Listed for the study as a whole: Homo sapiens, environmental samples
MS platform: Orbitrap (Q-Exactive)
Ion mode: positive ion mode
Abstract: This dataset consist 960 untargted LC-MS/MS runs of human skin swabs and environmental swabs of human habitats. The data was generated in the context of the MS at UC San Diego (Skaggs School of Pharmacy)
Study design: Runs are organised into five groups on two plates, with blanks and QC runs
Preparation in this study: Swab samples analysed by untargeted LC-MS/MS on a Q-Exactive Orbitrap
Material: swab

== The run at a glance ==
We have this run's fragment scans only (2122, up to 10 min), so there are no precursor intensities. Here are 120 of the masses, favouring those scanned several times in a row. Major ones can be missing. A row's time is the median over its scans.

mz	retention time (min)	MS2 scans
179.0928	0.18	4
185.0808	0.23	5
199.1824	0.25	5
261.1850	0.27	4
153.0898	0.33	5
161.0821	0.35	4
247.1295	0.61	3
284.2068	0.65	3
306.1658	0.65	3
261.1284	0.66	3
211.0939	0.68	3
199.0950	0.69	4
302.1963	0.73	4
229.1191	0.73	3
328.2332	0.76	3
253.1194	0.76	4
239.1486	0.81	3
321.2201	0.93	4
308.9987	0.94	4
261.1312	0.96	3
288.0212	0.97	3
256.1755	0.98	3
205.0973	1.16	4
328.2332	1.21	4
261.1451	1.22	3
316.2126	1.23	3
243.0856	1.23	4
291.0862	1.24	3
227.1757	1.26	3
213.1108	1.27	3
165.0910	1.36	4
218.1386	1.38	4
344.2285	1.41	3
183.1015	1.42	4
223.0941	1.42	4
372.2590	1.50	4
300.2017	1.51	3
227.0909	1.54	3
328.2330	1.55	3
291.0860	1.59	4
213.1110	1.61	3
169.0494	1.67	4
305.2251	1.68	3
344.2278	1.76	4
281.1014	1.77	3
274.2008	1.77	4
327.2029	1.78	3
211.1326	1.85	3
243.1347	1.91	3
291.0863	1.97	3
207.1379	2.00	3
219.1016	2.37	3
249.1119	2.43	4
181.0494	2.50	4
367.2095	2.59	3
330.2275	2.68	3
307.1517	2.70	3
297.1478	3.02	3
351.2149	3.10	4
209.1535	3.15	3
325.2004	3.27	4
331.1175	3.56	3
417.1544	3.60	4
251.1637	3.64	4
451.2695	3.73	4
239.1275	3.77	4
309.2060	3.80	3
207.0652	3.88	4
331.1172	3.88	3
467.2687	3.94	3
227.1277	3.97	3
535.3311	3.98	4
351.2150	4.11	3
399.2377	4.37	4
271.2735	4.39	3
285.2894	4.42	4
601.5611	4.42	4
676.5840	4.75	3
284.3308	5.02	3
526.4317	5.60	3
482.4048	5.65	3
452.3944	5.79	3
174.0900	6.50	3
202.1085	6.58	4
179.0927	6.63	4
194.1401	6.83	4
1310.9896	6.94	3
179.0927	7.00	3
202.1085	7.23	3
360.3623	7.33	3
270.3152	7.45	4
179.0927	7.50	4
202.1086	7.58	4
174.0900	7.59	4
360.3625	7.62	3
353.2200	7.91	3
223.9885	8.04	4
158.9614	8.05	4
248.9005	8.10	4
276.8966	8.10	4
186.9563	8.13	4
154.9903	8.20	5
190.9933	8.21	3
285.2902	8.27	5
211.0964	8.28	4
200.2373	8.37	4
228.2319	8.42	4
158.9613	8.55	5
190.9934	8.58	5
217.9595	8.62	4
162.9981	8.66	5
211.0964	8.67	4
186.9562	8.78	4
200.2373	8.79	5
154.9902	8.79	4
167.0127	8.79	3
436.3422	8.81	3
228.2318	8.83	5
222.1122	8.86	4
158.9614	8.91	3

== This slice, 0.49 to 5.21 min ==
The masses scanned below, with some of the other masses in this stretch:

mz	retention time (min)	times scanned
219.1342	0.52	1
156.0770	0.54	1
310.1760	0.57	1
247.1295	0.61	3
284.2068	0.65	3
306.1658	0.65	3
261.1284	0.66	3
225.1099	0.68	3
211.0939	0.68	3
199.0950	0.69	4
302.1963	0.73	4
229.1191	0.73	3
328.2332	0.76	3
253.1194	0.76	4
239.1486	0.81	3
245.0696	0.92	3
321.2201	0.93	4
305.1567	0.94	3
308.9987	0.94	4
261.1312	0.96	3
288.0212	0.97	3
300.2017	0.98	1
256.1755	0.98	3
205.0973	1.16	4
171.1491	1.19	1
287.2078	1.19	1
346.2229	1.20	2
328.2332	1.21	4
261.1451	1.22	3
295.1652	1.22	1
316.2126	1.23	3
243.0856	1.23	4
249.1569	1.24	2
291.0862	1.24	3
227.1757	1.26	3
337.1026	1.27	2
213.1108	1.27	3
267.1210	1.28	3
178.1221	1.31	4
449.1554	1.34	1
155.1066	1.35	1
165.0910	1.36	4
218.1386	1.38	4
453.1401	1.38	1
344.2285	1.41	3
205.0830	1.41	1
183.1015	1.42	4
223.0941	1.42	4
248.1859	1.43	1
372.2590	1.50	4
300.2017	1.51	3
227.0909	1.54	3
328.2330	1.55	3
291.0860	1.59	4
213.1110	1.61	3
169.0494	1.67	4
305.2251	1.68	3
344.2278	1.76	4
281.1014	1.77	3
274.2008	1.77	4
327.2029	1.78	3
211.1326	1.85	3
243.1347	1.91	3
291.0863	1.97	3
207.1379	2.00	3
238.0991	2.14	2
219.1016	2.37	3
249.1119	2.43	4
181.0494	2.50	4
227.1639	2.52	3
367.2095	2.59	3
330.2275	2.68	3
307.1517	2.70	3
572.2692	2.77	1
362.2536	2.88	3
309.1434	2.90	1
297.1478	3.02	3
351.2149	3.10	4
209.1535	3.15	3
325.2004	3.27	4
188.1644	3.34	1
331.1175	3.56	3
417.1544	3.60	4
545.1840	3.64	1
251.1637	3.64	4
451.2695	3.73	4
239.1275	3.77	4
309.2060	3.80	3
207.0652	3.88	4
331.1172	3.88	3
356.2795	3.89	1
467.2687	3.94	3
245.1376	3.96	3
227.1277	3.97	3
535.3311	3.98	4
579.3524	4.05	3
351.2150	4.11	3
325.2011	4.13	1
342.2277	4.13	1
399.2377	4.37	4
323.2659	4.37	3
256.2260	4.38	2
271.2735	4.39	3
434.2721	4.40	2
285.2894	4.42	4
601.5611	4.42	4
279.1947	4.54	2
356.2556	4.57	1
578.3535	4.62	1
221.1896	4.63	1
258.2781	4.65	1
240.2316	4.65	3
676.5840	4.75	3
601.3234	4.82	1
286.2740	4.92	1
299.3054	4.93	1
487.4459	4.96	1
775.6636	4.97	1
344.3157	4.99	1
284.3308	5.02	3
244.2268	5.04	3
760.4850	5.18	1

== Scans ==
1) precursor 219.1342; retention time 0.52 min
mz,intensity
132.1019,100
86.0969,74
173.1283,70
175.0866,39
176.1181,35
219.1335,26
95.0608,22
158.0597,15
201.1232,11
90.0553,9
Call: [M+H]+ of C9H18N2O4. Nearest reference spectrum Serylleucine, CC(C)CC(NC(=O)C(N)CO)C(=O)O; the fit is partial, so an isomer is as likely.
Annotated peaks:
  219.1335 = C9H19N2O4+ (precursor)
  201.1232 = C9H17N2O3+ (loss of H2O)
  173.1283 = C8H17N2O2+ (loss of CH2O2)
  132.1019 = C6H14NO2+ (loss of C3H5NO2)
  86.0969 = C5H12N+

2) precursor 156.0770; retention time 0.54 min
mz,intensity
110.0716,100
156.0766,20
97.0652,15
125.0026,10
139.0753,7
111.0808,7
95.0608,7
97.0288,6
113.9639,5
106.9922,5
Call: [M+H]+ of C6H9N3O2, probably histidine, NC(Cc1c[nH]cn1)C(=O)O.
Candidates for C6H9N3O2 [M+H]+, with the chance of each:
  76% histidine, NC(Cc1c[nH]cn1)C(=O)O
  4% 2-(2-amino-1H-imidazol-5-yl)propanoic acid, CC(C(=O)O)c1cnc(N)[nH]1
  20% none of these
Annotated peaks:
  156.0766 = C6H10N3O2+ (precursor)
  110.0716 = C5H8N3+ histidine immonium
  97.0288 = C5H5O2+ (loss of CH5N3)
  95.0608 = C5H7N2+ (loss of CH3NO2)

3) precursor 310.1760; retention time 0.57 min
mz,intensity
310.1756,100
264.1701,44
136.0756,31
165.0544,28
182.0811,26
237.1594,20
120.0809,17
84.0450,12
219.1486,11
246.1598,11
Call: Ion C15H24N3O4+, likely [M+H]+ of C15H23N3O4; structure open.
Candidates for C15H23N3O4 [M+H]+, with the chance of each:
  14% H-Lys-Tyr-OH, NCCCCC(N)C(=O)NC(Cc1ccc(O)cc1)C(=O)O
  3% tyrosyllysine, NCCCCC(NC(=O)C(N)Cc1ccc(O)cc1)C(=O)O
  83% none of these
Annotated peaks:
  310.1756 = C15H24N3O4+ (precursor)
  264.1701 = C14H22N3O2+ (loss of CH2O2)
  246.1598 = C14H20N3O+ (loss of CH2O2 + H2O)
  237.1594 = C13H21N2O2+ (loss of C2H3NO2)
  219.1486 = C13H19N2O+ (loss of C2H5NO3)
  182.0811 = C9H12NO3+
  165.0544 = C9H9O3+
  136.0756 = C8H10NO+
  120.0809 = C8H10N+
  84.0450 = C4H6NO+

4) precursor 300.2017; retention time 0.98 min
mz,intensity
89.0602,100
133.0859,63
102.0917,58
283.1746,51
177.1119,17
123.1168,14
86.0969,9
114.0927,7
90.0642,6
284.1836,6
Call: Ion formula C12H30NO7+; adduct and structure open.
Annotated peaks:
  283.1746 = C12H27O7+ (loss of NH3)
  133.0859 = C6H13O3+
  123.1168 = C9H15+
  89.0602 = C4H9O2+

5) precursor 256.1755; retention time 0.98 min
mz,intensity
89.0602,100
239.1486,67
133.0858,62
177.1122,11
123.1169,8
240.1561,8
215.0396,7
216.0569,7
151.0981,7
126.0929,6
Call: Ion formula C10H26NO6+; adduct and structure open. Another ion of the same compound would help confirm this.
Annotated peaks:
  239.1486 = C10H23O6+ (loss of NH3)
  177.1122 = C8H17O4+
  133.0858 = C6H13O3+
  123.1169 = C9H15+
  89.0602 = C4H9O2+

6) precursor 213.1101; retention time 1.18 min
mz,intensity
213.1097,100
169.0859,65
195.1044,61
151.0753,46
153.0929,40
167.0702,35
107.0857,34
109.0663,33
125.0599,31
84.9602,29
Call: Tentative composition C9H18NaO4+. This spectrum alone may not be enough to confirm it.

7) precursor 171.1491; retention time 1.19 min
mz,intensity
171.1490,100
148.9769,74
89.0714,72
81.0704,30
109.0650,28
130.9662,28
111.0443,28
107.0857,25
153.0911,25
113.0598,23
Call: Tentative composition C9H19N2O+. This scan alone may not settle the call. Some main peaks are unassigned, so the spectrum may be mixed.

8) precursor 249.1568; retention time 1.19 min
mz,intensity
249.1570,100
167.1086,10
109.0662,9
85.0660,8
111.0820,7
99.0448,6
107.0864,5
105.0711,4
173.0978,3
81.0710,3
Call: Ion formula C12H22N2NaO2+; adduct and structure open. This scan alone may not settle the call.

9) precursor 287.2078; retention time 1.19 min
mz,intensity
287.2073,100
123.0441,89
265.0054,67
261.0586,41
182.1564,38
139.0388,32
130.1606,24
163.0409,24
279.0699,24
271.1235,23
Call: Unknown.

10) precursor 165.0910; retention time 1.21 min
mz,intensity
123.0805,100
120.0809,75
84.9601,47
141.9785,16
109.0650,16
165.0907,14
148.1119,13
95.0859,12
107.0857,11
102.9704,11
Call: By mass alone: 120.0809 C8H10N+, 109.0650 C7H9O+, 107.0857 C8H11+, 95.0859 C7H11+. Commonly read as 120.0809 (phenylalanine immonium), though other structures fit.

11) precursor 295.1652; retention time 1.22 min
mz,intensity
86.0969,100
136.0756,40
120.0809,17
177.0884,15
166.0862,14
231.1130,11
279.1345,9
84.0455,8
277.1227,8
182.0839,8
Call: Tentatively H-Leu-Tyr-OH, CC(C)CC(N)C(=O)NC(Cc1ccc(O)cc1)C(=O)O or a related isomer (C15H22N2O4, [M+H]+). Class: Carboxylic acids and derivatives.
Annotated peaks:
  279.1345 = C14H19N2O4+ (loss of CH4)
  231.1130 = C13H15N2O2+
  166.0862 = C9H12NO2+
  136.0756 = C8H10NO+
  120.0809 = C8H10N+
  86.0969 = C5H12N+

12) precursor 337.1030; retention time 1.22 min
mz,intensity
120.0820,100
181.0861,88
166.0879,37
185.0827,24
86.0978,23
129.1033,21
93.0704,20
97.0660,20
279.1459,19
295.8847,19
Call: By mass alone: 93.0704 C7H9+.

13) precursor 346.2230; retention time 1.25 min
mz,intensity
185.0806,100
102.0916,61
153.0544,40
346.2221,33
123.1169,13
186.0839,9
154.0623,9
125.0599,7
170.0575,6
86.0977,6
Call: Ion C17H32NO6+, likely [M+H]+ of C17H31NO6; structure open. This scan alone may not settle the call.
Candidates for C17H31NO6 [M+H]+, with the chance of each:
  13% CC1(C)CC(OC(=O)CCC(=O)OCCO)CC(C)(C)N1CCO (in silico)
  4% CC1(C)CC(OCCOC(=O)CCC(=O)O)CC(C)(C)N1CCO (in silico)
  83% none of these
Annotated peaks:
  346.2221 = C17H32NO6+ (precursor)
  185.0806 = C9H13O4+
  153.0544 = C8H9O3+
  125.0599 = C7H9O2+
  123.1169 = C9H15+
  102.0916 = C5H12NO+

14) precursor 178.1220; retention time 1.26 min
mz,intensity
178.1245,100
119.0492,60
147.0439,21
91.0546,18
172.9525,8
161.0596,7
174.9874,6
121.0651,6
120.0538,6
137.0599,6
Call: Mass differences fit C3H9N to 119.0492. By mass alone: 121.0651 C8H9O+, 91.0546 C7H7+. Commonly read as 91.0546 (benzyl or tropylium), though other structures fit.

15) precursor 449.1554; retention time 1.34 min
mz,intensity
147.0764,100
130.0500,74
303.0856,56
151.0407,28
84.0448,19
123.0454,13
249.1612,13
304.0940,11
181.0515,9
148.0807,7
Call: Ion C21H25N2O9+, likely [M+H]+ of C21H24N2O9; structure open.
Candidates for C21H24N2O9 [M+H]+, with the chance of each:
  15% NC(=O)CCC(NCc1c(O)cc(O)c2c1OC(c1ccc(O)c(O)c1)C(O)C2)C(=O)O (in silico)
  85% none of these
Annotated peaks:
  304.0940 = C16H16O6+•
  303.0856 = C16H15O6+
  147.0764 = C5H11N2O3+
  130.0500 = C5H8NO3+
  84.0448 = C4H6NO+

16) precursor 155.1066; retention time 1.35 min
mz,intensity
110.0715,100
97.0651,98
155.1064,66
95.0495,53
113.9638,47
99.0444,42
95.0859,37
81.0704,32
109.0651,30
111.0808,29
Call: Ion C9H15O2+, likely [M+H]+ of C9H14O2; structure open.
Annotated peaks:
  155.1064 = C9H15O2+ (precursor)
  111.0808 = C7H11O+ (loss of C2H4O)
  109.0651 = C7H9O+ (loss of C2H6O)
  99.0444 = C5H7O2+ (loss of C4H8)
  97.0651 = C6H9O+ (loss of C3H6O)
  95.0859 = C7H11+ (loss of C2H4O2)
  95.0495 = C6H7O+ (loss of C3H8O)
  81.0704 = C6H9+ (loss of C3H6O2)

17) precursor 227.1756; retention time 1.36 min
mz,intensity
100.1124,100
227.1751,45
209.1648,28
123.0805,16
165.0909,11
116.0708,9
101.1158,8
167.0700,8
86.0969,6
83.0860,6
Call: Ion C12H23N2O2+, likely [M+H]+ of C12H22N2O2; structure open.
Candidates for C12H22N2O2 [M+H]+, with the chance of each:
  36% 1,8-diazacyclotetradecane-2,7-dione, O=C1CCCCC(=O)NCCCCCCN1
  64% none of these
Annotated peaks:
  227.1751 = C12H23N2O2+ (precursor)
  209.1648 = C12H21N2O+ (loss of H2O)
  116.0708 = C5H10NO2+
  100.1124 = C6H14N+
  86.0969 = C5H12N+
  83.0860 = C6H11+

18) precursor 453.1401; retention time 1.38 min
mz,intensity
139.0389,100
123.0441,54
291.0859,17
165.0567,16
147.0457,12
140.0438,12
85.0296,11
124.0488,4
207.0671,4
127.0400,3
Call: Ion C21H25O11+, likely [M+H]+ of C21H24O11; structure open. This scan alone may not settle the call.
Candidates for C21H24O11 [M+H]+, with the chance of each:
  16% Catechin-5-O-glucoside, OCC1OC(Oc2cc(O)cc3c2CC(O)C(c2ccc(O)c(O)c2)O3)C(O)C(O)C1O
  15% Catechin 7-O-glucopyranoside, OCC1OC(Oc2cc(O)c3c(c2)OC(c2ccc(O)c(O)c2)C(O)C3)C(O)C(O)C1O
  6% Catechin 3-O-glucose, OCC1OC(OC2Cc3c(O)cc(O)cc3OC2c2ccc(O)c(O)c2)C(O)C(O)C1O
  4% OCC1OC(CO)(OC2Cc3c(O)cc(O)cc3OC2c2ccc(O)c(O)c2)C(O)C1O
  4% Catechin 3'-glucoside, OCC1OC(Oc2cc(C3Oc4cc(O)cc(O)c4CC3O)ccc2O)C(O)C(O)C1O
  55% none of these
Annotated peaks:
  291.0859 = C15H15O6+
  139.0389 = C7H7O3+
  123.0441 = C7H7O2+

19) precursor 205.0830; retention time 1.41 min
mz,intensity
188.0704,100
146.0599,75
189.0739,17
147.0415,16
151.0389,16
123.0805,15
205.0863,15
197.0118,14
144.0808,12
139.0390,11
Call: Tentative composition C10H14NaO3+. Some main peaks are unassigned, so the spectrum may be mixed.

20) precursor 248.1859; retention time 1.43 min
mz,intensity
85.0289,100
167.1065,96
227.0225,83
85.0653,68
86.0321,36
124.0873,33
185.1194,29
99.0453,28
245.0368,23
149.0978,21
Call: Ion C12H26NO4+, likely [M+NH4]+ of C12H22O4; structure open. This scan alone may not settle the call.
Annotated peaks:
  167.1065 = C10H15O2+
  85.0653 = C5H9O+
  85.0289 = C4H5O2+

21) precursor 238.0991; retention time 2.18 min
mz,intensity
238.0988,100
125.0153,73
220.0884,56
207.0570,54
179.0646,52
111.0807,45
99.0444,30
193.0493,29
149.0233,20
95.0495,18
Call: [M+H]+ of C13H16ClNO; probably Ketamine, CNC1(c2ccccc2Cl)CCCCC1=O or a near isomer.
Candidates for C13H16ClNO [M+H]+, with the chance of each:
  48% Ketamine, CNC1(c2ccccc2Cl)CCCCC1=O
  6% 1-(2-chlorophenyl)-2-methyliminocyclohexan-1-ol, CN=C1CCCCC1(O)c1ccccc1Cl
  4% 1-(2-Chloro-N-methylbenzimidoyl)cyclopentanol, CN=C(c1ccccc1Cl)C1(O)CCCC1
  42% none of these
Annotated peaks:
  238.0988 = C13H17ClNO+ (precursor)
  220.0884 = C13H15ClN+ (loss of H2O)
  207.0570 = C12H12ClO+ (loss of CH5N)
  125.0153 = C7H6Cl+
  111.0807 = C7H11O+
  95.0495 = C6H7O+

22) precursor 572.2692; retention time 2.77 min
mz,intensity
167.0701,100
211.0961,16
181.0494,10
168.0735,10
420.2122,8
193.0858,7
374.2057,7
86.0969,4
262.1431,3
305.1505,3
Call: Ion C27H42NO12+, likely [M+NH4]+ of C27H38O12; structure open. Class: Lignan glycosides.
Annotated peaks:
  211.0961 = C11H15O4+
  193.0858 = C11H13O3+
  181.0494 = C9H9O4+
  167.0701 = C9H11O3+

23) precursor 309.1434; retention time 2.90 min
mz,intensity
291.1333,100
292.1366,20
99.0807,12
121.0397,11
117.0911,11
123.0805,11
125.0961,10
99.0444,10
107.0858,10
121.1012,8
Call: Ion C15H21N2O5+, likely [M+H]+ of C15H20N2O5; structure open.
Annotated peaks:
  291.1333 = C15H19N2O4+ (loss of H2O)
  121.1012 = C9H13+
  121.0397 = C6H5N2O+
  117.0911 = C6H13O2+
  107.0858 = C8H11+
  99.0807 = C6H11O+
  99.0444 = C5H7O2+

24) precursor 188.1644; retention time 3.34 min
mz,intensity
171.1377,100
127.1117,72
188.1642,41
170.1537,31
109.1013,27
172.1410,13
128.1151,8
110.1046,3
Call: Ion formula C10H22NO2+; adduct and structure open.
Annotated peaks:
  188.1642 = C10H22NO2+ (precursor)
  171.1377 = C10H19O2+ (loss of NH3)
  170.1537 = C10H20NO+ (loss of H2O)
  127.1117 = C8H15O+ (loss of C2H7NO)
  109.1013 = C8H13+

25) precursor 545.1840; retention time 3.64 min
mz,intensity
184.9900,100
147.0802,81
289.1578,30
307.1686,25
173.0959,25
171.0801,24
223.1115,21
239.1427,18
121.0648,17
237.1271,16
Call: Neutral formula C28H32O9S ([M+H]+); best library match Prednisolone metasulfobenzoate, SMILES O(CC(=O)C1(O)CCC2C3CCC4=CC(=O)C=CC4(C)C3C(O)CC21C)C(=O)c1cccc(S(=O)(=O)O)c1.
Annotated peaks:
  307.1686 = C21H23O2+
  289.1578 = C21H21O+
  239.1427 = C17H19O+
  237.1271 = C17H17O+
  223.1115 = C16H15O+
  184.9900 = C7H5O4S+
  173.0959 = C12H13O+
  171.0801 = C12H11O+
  147.0802 = C10H11O+
  121.0648 = C8H9O+

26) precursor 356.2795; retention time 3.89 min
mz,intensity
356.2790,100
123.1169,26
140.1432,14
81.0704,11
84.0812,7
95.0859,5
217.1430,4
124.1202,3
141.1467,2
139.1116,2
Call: Ion C20H38NO4+, likely [M+H]+ of C20H37NO4; structure open.
Candidates for C20H37NO4 [M+H]+, with the chance of each:
  20% COC(=O)CCCCCCCCC(=O)OC1CC(C)(C)NC(C)(C)C1 (in silico)
  80% none of these
Annotated peaks:
  356.2790 = C20H38NO4+ (precursor)
  217.1430 = C11H21O4+
  140.1432 = C9H18N+
  139.1116 = C9H15O+
  123.1169 = C9H15+
  95.0859 = C7H11+
  84.0812 = C5H10N+
  81.0704 = C6H9+

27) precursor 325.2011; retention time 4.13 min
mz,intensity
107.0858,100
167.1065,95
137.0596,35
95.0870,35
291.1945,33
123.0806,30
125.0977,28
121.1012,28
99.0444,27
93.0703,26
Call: Tentatively the lipid FA 18:4;O3 (C18H28O5, [M+H]+).
Annotated peaks:
  167.1065 = C10H15O2+
  137.0596 = C8H9O2+
  121.1012 = C9H13+
  107.0858 = C8H11+
  99.0444 = C5H7O2+
  93.0703 = C7H9+

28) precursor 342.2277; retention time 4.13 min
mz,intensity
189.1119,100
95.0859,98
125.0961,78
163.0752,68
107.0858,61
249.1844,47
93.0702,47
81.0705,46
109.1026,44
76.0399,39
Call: Elutes with scan 27, and together they fit one molecule, C18H28O5, as [M+H]+ there and [M+NH4]+ here. So this ion is probably C18H32NO5+.
Annotated peaks:
  249.1844 = C16H25O2+ (loss of C2H7NO3)
  189.1119 = C9H17O4+
  163.0752 = C10H11O2+
  107.0858 = C8H11+
  95.0859 = C7H11+
  93.0702 = C7H9+
  81.0705 = C6H9+
  76.0399 = C2H6NO2+

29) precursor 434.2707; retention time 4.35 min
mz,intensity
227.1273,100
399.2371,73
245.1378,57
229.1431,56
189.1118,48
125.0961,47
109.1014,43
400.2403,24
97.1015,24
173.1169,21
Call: By mass alone: 109.1014 C8H13+, 97.1015 C7H13+.

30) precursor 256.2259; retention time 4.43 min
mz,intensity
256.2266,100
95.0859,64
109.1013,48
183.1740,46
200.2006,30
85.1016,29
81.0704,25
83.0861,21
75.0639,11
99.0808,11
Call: Ion formula C15H30NO2+; adduct and structure open.
Annotated peaks:
  256.2266 = C15H30NO2+ (precursor)
  200.2006 = C12H26NO+ (loss of C3H4O)
  183.1740 = C12H23O+ (loss of C3H7NO)
  109.1013 = C8H13+
  99.0808 = C6H11O+
  95.0859 = C7H11+
  85.1016 = C6H13+
  83.0861 = C6H11+
  81.0704 = C6H9+

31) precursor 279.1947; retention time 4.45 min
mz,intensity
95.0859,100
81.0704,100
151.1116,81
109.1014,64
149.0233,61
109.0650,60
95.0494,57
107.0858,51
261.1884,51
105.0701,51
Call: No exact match. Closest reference: FA 18:3;O2 ([M+H-H2O]+ 293.2111), shifted by -14.0157 (-CH2). 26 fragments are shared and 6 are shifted. That gives C17H27O3+. Treat the relationship as a lead only.
Annotated peaks:
  151.1116 = C10H15O+
  109.1014 = C8H13+
  109.0650 = C7H9O+
  107.0858 = C8H11+
  105.0701 = C8H9+
  95.0859 = C7H11+
  95.0494 = C6H7O+
  81.0704 = C6H9+

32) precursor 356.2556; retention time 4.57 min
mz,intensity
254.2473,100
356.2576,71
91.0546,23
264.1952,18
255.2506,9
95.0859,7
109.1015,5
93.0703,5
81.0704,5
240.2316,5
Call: By mass alone: 109.1015 C8H13+, 95.0859 C7H11+, 93.0703 C7H9+, 91.0546 C7H7+. Commonly read as 91.0546 (benzyl or tropylium), though other structures fit.

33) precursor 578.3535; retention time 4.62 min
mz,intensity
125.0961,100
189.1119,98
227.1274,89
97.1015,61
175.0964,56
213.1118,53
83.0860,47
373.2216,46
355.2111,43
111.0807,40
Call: Ion formula C28H52NO11+; adduct and structure open.
Annotated peaks:
  373.2216 = C19H33O7+
  355.2111 = C19H31O6+
  227.1274 = C12H19O4+
  213.1118 = C11H17O4+
  189.1119 = C9H17O4+
  175.0964 = C8H15O4+
  111.0807 = C7H11O+
  97.1015 = C7H13+
  83.0860 = C6H11+

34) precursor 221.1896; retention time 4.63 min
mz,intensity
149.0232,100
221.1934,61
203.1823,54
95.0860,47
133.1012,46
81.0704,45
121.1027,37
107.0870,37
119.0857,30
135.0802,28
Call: By mass alone: 135.0802 C9H11O+, 133.1012 C10H13+, 119.0857 C9H11+, 95.0860 C7H11+, 81.0704 C6H9+.

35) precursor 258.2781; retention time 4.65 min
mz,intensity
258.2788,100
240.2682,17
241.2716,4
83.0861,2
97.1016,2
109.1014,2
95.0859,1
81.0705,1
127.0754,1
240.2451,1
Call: Ion C16H36NO+, likely [M+H]+ of C16H35NO; structure open.
Candidates for C16H35NO [M+H]+, with the chance of each:
  22% 1-aminohexadecan-2-ol, CCCCCCCCCCCCCCC(O)CN
  3% CCCCCCCCCCCCC(O)CCCN (in silico)
  75% none of these
Annotated peaks:
  258.2788 = C16H36NO+ (precursor)
  240.2682 = C16H34N+ (loss of H2O)
  109.1014 = C8H13+
  97.1016 = C7H13+
  95.0859 = C7H11+
  83.0861 = C6H11+
  81.0705 = C6H9+

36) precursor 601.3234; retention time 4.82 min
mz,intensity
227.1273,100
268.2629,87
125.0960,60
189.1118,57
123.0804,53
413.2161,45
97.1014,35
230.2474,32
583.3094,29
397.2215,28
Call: Ion C30H49O12+, likely [M+H]+ of C30H48O12; structure open.
Annotated peaks:
  583.3094 = C30H47O11+ (loss of H2O)
  413.2161 = C21H33O8+
  397.2215 = C21H33O7+
  227.1273 = C12H19O4+
  189.1118 = C9H17O4+
  97.1014 = C7H13+

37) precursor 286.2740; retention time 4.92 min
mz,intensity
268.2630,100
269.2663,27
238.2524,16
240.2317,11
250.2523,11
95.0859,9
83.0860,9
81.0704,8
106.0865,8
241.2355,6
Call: Ion C17H36NO2+, likely [M+H]+ of C17H35NO2; structure open.
Annotated peaks:
  268.2630 = C17H34NO+ (loss of H2O)
  250.2523 = C17H32N+ (loss of 2 H2O)
  240.2317 = C15H30NO+ (loss of C2H6O)
  238.2524 = C16H32N+ (loss of CH4O2)
  106.0865 = C4H12NO2+
  95.0859 = C7H11+
  83.0860 = C6H11+
  81.0704 = C6H9+

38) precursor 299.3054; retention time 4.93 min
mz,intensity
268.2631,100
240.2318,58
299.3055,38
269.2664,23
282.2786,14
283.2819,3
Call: Ion C18H39N2O+, likely [M+H]+ of C18H38N2O; structure open.
Candidates for C18H38N2O [M+H]+, with the chance of each:
  50% N-[3-(methylamino)propyl]tetradecanamide, CCCCCCCCCCCCCC(=O)NCCCNC
  50% none of these
Annotated peaks:
  299.3055 = C18H39N2O+ (precursor)
  282.2786 = C18H36NO+ (loss of NH3)
  268.2631 = C17H34NO+ (loss of CH5N)
  240.2318 = C15H30NO+ (loss of C3H9N)

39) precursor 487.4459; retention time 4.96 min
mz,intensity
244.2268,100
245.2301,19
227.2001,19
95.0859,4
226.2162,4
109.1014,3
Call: Ion formula C28H59N2O4+; adduct and structure open.
Annotated peaks:
  244.2268 = C14H30NO2+
  227.2001 = C14H27O2+
  95.0859 = C7H11+

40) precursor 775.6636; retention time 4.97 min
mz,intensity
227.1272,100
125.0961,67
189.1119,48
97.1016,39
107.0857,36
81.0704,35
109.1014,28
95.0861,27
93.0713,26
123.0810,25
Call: By mass alone: 109.1014 C8H13+, 107.0857 C8H11+, 97.1016 C7H13+, 95.0861 C7H11+, 81.0704 C6H9+.

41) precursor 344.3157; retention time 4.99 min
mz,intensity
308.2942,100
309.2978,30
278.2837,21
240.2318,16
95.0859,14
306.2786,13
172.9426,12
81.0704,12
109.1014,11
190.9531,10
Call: Ion C20H42NO3+, likely [M+H]+ of C20H41NO3; structure open.
Annotated peaks:
  308.2942 = C20H38NO+ (loss of 2 H2O)
  278.2837 = C19H36N+
  240.2318 = C15H30NO+
  109.1014 = C8H13+
  95.0859 = C7H11+
  81.0704 = C6H9+

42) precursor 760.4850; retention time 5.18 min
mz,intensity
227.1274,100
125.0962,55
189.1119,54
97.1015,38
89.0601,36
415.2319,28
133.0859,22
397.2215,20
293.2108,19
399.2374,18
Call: Ion C39H70NO13+, likely [M+NH4]+ of C39H66O13; structure open.
Annotated peaks:
  415.2319 = C21H35O8+
  399.2374 = C21H35O7+
  397.2215 = C21H33O7+
  293.2108 = C18H29O3+
  227.1274 = C12H19O4+
  189.1119 = C9H17O4+
  133.0859 = C6H13O3+
  97.1015 = C7H13+
  89.0601 = C4H9O2+

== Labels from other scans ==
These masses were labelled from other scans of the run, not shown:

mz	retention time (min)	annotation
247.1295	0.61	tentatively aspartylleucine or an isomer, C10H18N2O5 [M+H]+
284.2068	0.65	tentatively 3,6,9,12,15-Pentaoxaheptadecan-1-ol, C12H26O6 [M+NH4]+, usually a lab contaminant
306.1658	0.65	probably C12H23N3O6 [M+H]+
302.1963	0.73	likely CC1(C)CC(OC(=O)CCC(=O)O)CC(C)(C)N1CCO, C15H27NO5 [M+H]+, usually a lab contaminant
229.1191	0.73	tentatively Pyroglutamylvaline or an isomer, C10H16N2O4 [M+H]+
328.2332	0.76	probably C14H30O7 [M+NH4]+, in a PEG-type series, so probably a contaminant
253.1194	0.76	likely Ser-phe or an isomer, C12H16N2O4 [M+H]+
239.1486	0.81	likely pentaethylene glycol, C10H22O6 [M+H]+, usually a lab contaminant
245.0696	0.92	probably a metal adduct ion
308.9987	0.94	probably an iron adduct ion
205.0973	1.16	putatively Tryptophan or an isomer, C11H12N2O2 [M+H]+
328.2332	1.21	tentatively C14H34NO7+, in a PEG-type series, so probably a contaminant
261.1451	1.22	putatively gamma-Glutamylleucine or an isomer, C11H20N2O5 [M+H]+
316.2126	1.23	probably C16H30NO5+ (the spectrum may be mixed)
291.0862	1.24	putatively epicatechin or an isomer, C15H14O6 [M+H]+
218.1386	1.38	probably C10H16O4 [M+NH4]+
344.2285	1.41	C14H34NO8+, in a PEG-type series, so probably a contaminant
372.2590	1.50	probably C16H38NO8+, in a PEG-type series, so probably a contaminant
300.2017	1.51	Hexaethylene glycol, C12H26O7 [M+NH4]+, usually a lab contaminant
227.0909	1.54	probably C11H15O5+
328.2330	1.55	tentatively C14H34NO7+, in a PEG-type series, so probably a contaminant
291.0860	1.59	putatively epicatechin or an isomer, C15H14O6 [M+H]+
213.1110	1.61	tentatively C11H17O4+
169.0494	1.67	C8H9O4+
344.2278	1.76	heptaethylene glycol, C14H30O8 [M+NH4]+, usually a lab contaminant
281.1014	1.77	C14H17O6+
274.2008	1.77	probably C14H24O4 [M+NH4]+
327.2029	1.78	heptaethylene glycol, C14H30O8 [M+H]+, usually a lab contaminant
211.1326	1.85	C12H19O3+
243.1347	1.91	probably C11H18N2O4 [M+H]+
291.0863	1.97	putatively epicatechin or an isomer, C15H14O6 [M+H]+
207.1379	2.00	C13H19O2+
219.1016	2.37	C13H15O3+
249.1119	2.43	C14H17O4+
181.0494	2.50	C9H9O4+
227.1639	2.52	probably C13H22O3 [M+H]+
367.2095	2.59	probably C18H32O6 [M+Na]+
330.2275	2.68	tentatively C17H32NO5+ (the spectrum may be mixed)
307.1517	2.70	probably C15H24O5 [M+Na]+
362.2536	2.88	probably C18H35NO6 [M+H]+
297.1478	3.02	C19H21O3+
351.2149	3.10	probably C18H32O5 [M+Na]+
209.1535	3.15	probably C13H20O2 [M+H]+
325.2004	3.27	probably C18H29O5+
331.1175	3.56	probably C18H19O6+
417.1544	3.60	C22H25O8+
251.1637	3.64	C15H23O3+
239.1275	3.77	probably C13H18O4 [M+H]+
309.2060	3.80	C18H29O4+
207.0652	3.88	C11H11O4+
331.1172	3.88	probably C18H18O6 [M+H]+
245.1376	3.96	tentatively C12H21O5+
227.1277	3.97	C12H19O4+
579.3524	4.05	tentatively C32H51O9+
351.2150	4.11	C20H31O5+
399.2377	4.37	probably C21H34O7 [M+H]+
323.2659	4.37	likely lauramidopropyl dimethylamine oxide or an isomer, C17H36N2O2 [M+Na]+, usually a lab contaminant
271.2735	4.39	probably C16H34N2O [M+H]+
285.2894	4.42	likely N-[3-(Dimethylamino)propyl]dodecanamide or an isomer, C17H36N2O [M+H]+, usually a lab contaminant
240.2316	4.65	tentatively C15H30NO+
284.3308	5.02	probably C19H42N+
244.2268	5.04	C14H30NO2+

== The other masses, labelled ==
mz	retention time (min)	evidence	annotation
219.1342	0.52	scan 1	tentatively Serylleucine or an isomer, C9H18N2O4 [M+H]+
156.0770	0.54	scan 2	likely histidine, C6H9N3O2 [M+H]+
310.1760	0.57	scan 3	probably C15H23N3O4 [M+H]+
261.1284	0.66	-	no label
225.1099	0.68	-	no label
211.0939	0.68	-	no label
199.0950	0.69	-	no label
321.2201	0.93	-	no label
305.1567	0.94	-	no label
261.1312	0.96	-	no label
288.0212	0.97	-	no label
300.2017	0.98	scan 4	C12H30NO7+, in a PEG-type series, so probably a contaminant
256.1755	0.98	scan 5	probably C10H26NO6+, in a PEG-type series, so probably a contaminant
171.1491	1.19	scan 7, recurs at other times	tentatively C9H19N2O+ (the spectrum may be mixed) (perhaps background, or a peak's tail)
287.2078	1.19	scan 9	no label
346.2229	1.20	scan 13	probably C17H31NO6 [M+H]+
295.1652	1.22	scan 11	tentatively H-Leu-Tyr-OH or an isomer, C15H22N2O4 [M+H]+
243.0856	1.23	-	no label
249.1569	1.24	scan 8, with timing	probably [M+Na]+ of the molecule that gives 227.1757 (C12H22N2O2)
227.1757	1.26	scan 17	probably C12H22N2O2 [M+H]+
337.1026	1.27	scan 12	no label
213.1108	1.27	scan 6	tentatively C9H18NaO4+
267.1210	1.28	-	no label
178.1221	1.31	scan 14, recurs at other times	no label (perhaps background, or a peak's tail)
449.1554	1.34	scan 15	probably C21H24N2O9 [M+H]+
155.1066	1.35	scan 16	probably C9H14O2 [M+H]+
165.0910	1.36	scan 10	no label
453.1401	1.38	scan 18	probably C21H24O11 [M+H]+
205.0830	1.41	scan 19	tentatively C10H14NaO3+ (the spectrum may be mixed)
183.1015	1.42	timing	probably [M+H-H2O]+ of the molecule that gives 218.1386 (C10H16O4)
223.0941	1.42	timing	probably [M+Na]+ of the molecule that gives 218.1386 (C10H16O4)
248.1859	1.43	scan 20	probably C12H22O4 [M+NH4]+
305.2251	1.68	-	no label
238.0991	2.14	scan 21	likely Ketamine or an isomer, C13H16ClNO [M+H]+
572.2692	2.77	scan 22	probably C27H38O12 [M+NH4]+
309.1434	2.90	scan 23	probably C15H20N2O5 [M+H]+
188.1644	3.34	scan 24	C10H22NO2+
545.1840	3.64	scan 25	putatively Prednisolone metasulfobenzoate, C28H32O9S [M+H]+
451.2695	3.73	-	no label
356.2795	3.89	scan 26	probably C20H37NO4 [M+H]+
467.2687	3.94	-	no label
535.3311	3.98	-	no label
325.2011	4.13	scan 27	tentatively FA 18:4;O3, C18H28O5 [M+H]+
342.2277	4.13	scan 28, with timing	probably [M+NH4]+ of the molecule that gives 325.2011 (tentatively FA 18:4;O3)
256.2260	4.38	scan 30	C15H30NO2+
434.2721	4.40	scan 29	no label
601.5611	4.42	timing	probably [2M+H]+ of the molecule that gives 323.2659 (likely lauramidopropyl dimethylamine oxide or an isomer), usually a lab contaminant
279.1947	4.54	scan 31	C17H27O3+
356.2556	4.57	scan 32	no label
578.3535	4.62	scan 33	C28H52NO11+
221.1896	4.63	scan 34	no label
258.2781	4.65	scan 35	probably C16H35NO [M+H]+
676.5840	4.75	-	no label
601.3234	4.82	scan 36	probably C30H48O12 [M+H]+
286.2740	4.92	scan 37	probably C17H35NO2 [M+H]+
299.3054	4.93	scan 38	probably C18H38N2O [M+H]+
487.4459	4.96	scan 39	C28H59N2O4+
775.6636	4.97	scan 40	no label
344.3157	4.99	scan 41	probably C20H41NO3 [M+H]+
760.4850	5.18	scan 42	probably C39H66O13 [M+NH4]+

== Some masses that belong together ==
- At 1.26 min, 2 masses probably come from one molecule, C12H22N2O2: 227.1757 [M+H]+ and 249.1569 [M+Na]+.
- At 1.38 min, 3 masses probably come from one molecule, C10H16O4: 218.1386 [M+NH4]+, 223.0941 [M+Na]+ and 183.1015 [M+H-H2O]+.
- At 4.13 min, 2 masses probably come from one molecule, tentatively FA 18:4;O3 (C18H28O5): 325.2011 [M+H]+ and 342.2277 [M+NH4]+.
- At 4.37 min, 2 masses probably come from one molecule, likely lauramidopropyl dimethylamine oxide or an isomer (C17H36N2O2), usually a lab contaminant: 323.2659 [M+Na]+ and 601.5611 [2M+H]+.